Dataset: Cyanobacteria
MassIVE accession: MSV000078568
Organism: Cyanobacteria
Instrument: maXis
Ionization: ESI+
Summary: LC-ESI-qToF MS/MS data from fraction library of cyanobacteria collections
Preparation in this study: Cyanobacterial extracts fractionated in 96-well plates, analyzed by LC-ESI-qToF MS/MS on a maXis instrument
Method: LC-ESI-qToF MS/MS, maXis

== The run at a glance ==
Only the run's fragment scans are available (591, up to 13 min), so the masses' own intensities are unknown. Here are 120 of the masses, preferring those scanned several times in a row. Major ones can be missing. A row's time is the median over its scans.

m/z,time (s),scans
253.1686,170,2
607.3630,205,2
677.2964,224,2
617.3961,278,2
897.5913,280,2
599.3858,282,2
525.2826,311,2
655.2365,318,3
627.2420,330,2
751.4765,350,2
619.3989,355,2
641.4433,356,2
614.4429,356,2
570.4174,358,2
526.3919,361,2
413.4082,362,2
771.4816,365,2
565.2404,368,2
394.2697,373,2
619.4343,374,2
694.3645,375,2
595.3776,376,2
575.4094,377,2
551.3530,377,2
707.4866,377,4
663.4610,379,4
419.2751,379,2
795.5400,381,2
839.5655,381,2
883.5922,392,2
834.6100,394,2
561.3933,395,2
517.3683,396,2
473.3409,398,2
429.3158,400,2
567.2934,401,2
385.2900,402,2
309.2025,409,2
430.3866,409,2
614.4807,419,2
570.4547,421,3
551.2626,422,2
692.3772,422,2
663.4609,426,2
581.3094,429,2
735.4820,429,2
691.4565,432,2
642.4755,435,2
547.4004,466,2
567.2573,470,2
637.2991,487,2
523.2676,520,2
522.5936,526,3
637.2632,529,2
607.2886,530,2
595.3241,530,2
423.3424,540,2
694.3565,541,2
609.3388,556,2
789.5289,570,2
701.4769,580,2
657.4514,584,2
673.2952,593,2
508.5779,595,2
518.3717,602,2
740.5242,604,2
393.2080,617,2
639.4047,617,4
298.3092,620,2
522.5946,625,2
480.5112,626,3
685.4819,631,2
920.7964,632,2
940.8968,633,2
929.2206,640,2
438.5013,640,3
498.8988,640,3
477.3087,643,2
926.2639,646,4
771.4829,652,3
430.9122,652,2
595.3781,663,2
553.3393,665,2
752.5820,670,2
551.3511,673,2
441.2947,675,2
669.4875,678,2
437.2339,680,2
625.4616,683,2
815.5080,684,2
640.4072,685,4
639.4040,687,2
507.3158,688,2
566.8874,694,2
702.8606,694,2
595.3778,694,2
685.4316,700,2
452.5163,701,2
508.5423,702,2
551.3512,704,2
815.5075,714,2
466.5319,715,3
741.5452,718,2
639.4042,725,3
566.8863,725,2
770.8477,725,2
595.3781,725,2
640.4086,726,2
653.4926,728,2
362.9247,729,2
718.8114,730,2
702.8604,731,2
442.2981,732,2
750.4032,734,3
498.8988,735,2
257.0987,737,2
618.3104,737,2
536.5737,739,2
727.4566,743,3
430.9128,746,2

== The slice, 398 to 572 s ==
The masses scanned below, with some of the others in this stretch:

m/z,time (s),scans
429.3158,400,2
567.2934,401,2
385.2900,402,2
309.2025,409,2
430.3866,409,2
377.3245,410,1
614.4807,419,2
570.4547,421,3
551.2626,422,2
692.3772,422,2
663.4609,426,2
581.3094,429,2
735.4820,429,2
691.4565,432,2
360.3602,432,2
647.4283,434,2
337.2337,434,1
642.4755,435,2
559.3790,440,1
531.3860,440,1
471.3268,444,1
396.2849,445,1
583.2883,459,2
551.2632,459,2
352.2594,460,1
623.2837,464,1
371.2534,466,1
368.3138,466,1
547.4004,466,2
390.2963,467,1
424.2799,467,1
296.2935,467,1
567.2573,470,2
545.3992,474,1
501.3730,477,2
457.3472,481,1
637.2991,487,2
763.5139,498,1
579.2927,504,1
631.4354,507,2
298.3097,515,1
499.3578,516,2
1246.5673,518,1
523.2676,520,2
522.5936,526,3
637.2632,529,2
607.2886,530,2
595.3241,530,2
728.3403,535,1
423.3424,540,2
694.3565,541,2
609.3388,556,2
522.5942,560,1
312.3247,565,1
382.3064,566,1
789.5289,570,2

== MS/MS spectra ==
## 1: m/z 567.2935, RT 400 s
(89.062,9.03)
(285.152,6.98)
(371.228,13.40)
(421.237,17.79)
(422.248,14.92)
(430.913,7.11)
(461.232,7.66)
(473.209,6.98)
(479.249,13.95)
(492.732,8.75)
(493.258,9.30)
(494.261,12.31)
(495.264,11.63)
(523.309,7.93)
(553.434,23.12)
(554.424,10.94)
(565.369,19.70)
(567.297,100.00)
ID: Best ion formula, uncertain: C34H39N4O4+. This scan alone may not settle the call.
Peak formulas, by exact mass: 461.232 = C30H29N4O+ (loss of C4H10O3); 479.249 = C30H31N4O2+ (loss of C4H8O2); 493.258 = C31H33N4O2+ (loss of C3H6O2); 495.264 = C32H35N2O3+ (loss of C2H4N2O); 523.309 = C33H39N4O2+ (loss of CO2); 567.297 = C34H39N4O4+ precursor

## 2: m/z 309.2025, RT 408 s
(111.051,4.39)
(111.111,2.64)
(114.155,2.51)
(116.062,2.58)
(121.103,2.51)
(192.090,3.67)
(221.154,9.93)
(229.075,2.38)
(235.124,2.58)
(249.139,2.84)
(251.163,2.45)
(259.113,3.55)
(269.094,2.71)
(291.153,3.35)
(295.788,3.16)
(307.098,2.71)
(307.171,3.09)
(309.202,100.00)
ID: Ion formula C16H30NaO4+; adduct and structure open. This scan alone may not settle the call.

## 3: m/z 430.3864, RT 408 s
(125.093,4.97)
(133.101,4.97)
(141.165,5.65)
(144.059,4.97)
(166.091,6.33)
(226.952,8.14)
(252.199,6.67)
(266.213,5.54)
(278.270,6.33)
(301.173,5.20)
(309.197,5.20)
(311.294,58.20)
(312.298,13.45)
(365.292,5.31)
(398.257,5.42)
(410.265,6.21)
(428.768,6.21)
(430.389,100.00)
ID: Best ion formula, uncertain: C25H52NO4+. This spectrum alone may not be enough to confirm it.
Peak formulas, by exact mass: 133.101 = C10H13+; 141.165 = C10H21+; 311.294 = C20H39O2+ (loss of C5H13NO2); 430.389 = C25H52NO4+ precursor
Possible structures for C25H52NO4 [M]+ (probability): 0.21 bis(2-hydroxyethyl)-methyl-(2-octadecanoyloxyethyl)azanium, CCCCCCCCCCCCCCCCCC(=O)OCC[N+](C)(CCO)CCO; 0.79 other

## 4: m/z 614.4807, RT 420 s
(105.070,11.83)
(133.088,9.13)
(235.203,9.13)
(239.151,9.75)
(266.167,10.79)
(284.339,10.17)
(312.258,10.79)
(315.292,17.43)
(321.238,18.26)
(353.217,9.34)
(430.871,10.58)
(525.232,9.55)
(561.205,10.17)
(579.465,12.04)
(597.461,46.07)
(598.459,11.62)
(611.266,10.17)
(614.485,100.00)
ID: Best ion formula, uncertain: C31H68NO10+. This scan alone may not settle the call.

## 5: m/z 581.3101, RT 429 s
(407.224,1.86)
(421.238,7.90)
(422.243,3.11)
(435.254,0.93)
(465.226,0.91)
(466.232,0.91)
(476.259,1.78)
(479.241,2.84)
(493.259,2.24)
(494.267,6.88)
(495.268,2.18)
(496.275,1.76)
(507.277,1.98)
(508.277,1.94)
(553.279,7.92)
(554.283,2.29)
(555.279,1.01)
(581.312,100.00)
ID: Ion C35H41N4O4+, likely [M+H]+ of C35H40N4O4; structure open.
Peak formulas, by exact mass: 435.254 = C29H31N4+ (loss of C6H10O4); 465.226 = C29H29N4O2+ (loss of C6H12O2); 479.241 = C30H31N4O2+ (loss of C5H10O2); 493.259 = C31H33N4O2+ (loss of C4H8O2); 494.267 = C33H36NO3+ (loss of C2H5N3O); 507.277 = C32H35N4O2+ (loss of C3H6O2); 553.279 = C33H37N4O4+ (loss of C2H4); 581.312 = C35H41N4O4+ precursor

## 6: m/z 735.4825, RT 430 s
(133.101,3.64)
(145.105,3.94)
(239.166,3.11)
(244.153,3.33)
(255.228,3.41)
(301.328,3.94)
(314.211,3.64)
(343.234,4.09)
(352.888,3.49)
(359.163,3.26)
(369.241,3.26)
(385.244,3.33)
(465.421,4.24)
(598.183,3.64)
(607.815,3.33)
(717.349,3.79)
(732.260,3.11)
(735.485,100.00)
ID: Best ion formula, uncertain: C36H72NaO13+. This ion alone may not settle the call.

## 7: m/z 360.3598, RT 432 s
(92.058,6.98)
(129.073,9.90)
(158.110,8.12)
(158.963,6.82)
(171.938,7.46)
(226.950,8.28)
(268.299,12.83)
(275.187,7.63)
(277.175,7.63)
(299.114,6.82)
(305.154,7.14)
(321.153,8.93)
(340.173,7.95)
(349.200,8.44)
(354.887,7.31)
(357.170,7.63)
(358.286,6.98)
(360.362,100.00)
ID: Best ion formula, uncertain: C25H46N+. This scan alone may not settle the call.

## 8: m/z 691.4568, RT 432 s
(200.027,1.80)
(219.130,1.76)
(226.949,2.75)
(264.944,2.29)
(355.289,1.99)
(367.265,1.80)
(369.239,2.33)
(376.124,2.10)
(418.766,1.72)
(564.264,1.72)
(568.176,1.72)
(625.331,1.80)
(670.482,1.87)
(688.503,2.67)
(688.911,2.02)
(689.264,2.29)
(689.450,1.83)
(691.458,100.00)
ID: Best ion formula, uncertain: C34H68NaO12+. This ion alone may not settle the call.

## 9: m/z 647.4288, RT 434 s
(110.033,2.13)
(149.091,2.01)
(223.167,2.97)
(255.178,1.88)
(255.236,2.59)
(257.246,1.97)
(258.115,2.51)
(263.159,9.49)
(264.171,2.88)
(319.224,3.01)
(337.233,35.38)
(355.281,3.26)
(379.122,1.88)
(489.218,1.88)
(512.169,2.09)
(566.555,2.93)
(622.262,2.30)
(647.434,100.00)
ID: Ion C32H64NaO11+, likely [M+Na]+ of C32H64O11; structure open. This ion alone may not settle the call.
Peak formulas, by exact mass: 257.246 = C16H33O2+; 379.122 = C13H24NaO11+; 647.434 = C32H64NaO11+ precursor

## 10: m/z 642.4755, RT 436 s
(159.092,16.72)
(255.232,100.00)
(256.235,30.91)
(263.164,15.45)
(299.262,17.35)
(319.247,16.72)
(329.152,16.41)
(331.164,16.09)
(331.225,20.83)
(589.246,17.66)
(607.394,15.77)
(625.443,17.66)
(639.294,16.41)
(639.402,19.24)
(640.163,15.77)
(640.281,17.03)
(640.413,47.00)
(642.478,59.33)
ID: Appears at about the same time as scan 9, and together they fit one molecule, C32H64O11, as [M+Na]+ there and [M+NH4]+ here. That would make the ion C32H68NO11+.

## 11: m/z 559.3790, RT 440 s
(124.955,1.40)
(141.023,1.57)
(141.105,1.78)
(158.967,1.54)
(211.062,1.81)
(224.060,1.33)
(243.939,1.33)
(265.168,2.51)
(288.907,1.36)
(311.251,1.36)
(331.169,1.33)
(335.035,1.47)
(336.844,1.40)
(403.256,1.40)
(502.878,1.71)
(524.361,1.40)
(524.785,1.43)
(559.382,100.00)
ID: Best ion formula, uncertain: C28H56NaO9+. This ion alone may not settle the call.

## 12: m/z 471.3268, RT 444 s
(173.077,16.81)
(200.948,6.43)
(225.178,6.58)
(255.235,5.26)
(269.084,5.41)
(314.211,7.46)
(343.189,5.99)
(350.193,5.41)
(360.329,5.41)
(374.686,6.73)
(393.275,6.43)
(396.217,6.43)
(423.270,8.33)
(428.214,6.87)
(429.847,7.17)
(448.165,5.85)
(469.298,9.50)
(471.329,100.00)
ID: Best ion formula, uncertain: C24H48NaO7+. This ion alone may not settle the call.

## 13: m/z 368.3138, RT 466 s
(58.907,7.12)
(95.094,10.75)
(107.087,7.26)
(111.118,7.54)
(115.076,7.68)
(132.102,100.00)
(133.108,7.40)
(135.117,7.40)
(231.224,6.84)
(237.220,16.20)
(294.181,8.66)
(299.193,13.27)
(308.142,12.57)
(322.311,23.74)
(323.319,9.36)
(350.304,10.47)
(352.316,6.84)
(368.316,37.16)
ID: Best ion formula, uncertain: C22H42NO3+.
Peak formulas, by exact mass: 107.087 = C8H11+; 111.118 = C8H15+; 115.076 = C6H11O2+; 132.102 = C6H14NO2+; 135.117 = C10H15+; 237.220 = C16H29O+ (loss of C6H13NO2); 322.311 = C21H40NO+ (loss of CH2O2); 350.304 = C22H40NO2+ (loss of H2O); 368.316 = C22H42NO3+ precursor

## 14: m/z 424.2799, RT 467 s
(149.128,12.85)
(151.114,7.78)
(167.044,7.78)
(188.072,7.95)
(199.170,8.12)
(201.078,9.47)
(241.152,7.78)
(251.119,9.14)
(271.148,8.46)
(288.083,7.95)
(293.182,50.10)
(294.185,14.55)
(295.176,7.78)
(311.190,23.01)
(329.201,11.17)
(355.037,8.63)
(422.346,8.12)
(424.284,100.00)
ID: Best ion formula, uncertain: C25H39NNaO3+. This ion alone may not settle the call.

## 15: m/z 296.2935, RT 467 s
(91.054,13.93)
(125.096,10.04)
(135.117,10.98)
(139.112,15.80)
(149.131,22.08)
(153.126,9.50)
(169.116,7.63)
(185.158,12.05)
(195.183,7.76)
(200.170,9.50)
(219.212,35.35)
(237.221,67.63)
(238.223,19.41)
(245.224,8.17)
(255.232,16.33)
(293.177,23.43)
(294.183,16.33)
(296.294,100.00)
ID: Best ion formula, uncertain: C19H38NO+. This scan alone may not settle the call.
Peak formulas, by exact mass: 91.054 = C7H7+; 125.096 = C8H13O+ (loss of C11H25N); 135.117 = C10H15+; 139.112 = C9H15O+ (loss of C10H23N); 149.131 = C11H17+; 153.126 = C10H17O+ (loss of C9H21N); 219.212 = C16H27+; 237.221 = C16H29O+ (loss of C3H9N); 296.294 = C19H38NO+ precursor

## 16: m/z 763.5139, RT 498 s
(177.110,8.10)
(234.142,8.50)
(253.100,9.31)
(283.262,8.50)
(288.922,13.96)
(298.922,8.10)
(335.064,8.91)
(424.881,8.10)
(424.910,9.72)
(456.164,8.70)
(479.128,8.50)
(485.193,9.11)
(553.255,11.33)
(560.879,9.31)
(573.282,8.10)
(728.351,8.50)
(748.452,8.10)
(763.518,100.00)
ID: Best ion formula, uncertain: C38H76NaO13+. This ion alone may not settle the call.

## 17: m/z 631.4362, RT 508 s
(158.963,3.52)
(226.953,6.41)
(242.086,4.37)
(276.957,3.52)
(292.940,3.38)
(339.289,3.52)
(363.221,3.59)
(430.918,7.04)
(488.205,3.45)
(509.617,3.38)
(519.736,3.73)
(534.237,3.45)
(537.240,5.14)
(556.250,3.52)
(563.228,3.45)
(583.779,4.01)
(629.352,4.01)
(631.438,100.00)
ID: Best ion formula, uncertain: C32H64NaO10+. This ion alone may not settle the call.

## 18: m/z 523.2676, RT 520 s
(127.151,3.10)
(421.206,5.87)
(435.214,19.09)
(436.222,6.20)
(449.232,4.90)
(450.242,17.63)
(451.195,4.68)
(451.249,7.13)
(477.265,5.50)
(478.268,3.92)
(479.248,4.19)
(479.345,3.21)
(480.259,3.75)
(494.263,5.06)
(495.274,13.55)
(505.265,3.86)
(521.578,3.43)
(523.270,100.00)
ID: Best ion formula, uncertain: C32H35N4O3+. This scan alone may not settle the call.
Peak formulas, by exact mass: 421.206 = C27H25N4O+ (loss of C5H10O2); 435.214 = C28H27N4O+ (loss of C4H8O2); 436.222 = C30H30NO2+ (loss of C2H5N3O); 449.232 = C29H29N4O+ (loss of C3H6O2); 450.242 = C31H32NO2+ (loss of CH3N3O); 451.249 = C29H31N4O+ (loss of C3H4O2); 477.265 = C31H33N4O+ (loss of CH2O2); 479.248 = C30H31N4O2+ (loss of C2H4O); 480.259 = C31H34N3O2+ (loss of HNCO); 495.274 = C31H35N4O2+ (loss of CO); 505.265 = C32H33N4O2+ (loss of H2O); 523.270 = C32H35N4O3+ precursor

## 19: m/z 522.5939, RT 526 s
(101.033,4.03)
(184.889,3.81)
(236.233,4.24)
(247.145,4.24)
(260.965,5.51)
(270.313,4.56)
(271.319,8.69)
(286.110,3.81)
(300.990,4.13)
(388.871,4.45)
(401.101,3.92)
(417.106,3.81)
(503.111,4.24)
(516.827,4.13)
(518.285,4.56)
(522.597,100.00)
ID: Best ion formula, uncertain: C36H76N+. This scan alone may not settle the call.

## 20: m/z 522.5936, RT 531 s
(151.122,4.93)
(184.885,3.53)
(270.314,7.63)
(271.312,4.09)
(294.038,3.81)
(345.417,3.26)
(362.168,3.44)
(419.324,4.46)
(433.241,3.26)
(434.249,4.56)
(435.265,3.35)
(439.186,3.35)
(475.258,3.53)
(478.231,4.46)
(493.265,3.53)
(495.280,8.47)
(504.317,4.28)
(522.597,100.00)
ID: Best ion formula, uncertain: C36H76N+. This scan alone may not settle the call.

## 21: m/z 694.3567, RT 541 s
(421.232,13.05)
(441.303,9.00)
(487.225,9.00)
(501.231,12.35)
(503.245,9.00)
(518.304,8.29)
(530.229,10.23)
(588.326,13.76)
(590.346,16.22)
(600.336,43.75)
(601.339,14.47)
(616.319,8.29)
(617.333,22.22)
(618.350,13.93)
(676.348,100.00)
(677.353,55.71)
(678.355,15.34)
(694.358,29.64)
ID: Ion C40H48N5O6+, likely [M+H]+ of C40H47N5O6; structure open. This scan alone may not settle the call.
Peak formulas, by exact mass: 676.348 = C40H46N5O5+ (loss of H2O); 694.358 = C40H48N5O6+ precursor

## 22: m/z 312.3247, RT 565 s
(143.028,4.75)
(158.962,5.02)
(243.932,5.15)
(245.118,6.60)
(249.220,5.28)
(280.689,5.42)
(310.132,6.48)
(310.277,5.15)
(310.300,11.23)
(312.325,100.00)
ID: Best ion formula, uncertain: C20H42NO+. This scan alone may not settle the call.

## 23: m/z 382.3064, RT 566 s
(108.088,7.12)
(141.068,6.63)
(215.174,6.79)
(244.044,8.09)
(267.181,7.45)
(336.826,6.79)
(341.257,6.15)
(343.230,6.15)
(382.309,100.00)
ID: Best ion formula, uncertain: C24H41NNaO+. This ion alone may not settle the call.

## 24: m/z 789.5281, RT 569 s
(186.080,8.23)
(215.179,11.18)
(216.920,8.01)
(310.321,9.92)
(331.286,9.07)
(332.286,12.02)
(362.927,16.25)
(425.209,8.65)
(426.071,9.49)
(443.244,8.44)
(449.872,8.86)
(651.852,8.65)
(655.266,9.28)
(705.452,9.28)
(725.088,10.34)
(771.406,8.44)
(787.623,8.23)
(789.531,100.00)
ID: Best ion formula, uncertain: C40H78NaO13+. This ion alone may not settle the call.

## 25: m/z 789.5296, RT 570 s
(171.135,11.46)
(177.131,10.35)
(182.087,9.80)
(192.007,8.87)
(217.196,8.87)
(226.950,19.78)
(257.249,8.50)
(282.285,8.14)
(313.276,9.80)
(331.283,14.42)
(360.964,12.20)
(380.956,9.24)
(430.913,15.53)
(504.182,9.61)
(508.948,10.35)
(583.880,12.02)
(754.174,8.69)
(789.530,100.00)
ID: Ion formula C40H78NaO13+; adduct and structure open. This ion alone may not settle the call.

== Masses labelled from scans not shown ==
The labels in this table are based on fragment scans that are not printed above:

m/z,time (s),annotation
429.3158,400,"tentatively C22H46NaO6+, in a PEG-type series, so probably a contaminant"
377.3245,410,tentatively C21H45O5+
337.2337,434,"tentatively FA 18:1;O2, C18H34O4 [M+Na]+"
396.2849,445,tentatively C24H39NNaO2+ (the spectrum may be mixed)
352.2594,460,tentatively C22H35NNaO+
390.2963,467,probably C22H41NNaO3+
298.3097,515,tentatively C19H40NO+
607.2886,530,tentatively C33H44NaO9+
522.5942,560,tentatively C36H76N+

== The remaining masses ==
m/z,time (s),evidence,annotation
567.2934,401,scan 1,tentatively C34H39N4O4+
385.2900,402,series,"probably an ethoxylated polymer, in a series with steps of C2H4O"
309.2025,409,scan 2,probably C16H30NaO4+
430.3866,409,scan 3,tentatively C25H52NO4+
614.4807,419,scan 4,tentatively C31H68NO10+
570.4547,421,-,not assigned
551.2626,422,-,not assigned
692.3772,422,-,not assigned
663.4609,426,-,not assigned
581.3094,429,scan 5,probably C35H40N4O4 [M+H]+
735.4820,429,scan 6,tentatively C36H72NaO13+
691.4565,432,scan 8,tentatively C34H68NaO12+
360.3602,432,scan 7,tentatively C25H46N+
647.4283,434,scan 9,probably C32H64O11 [M+Na]+
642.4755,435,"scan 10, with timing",probably [M+NH4]+ of the molecule that gives 647.4283 (C32H64O11)
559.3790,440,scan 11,tentatively C28H56NaO9+
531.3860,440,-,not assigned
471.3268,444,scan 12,tentatively C24H48NaO7+
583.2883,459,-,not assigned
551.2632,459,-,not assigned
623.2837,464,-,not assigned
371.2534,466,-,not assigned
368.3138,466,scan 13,tentatively C22H42NO3+
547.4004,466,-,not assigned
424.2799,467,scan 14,tentatively C25H39NNaO3+
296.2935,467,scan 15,tentatively C19H38NO+
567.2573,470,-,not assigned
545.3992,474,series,"probably an ethoxylated polymer, in a series with steps of C2H4O"
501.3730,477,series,"probably an ethoxylated polymer, in a series with steps of C2H4O"
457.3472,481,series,"probably an ethoxylated polymer, in a series with steps of C2H4O"
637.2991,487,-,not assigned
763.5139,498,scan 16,tentatively C38H76NaO13+
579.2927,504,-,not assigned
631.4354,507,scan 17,tentatively C32H64NaO10+
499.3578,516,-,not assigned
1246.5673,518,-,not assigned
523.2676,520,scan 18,tentatively C32H35N4O3+
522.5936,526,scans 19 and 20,tentatively C36H76N+
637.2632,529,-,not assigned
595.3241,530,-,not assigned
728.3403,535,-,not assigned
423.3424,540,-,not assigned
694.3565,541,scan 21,probably C40H47N5O6 [M+H]+
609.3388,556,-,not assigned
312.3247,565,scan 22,tentatively C20H42NO+
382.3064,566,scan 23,tentatively C24H41NNaO+
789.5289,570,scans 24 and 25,"tentatively C40H78NaO13+, in a PEG-type series, so probably a contaminant"

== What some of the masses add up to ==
- At 434 s, 2 masses probably come from one molecule, C32H64O11: 647.4283 [M+Na]+ and 642.4755 [M+NH4]+.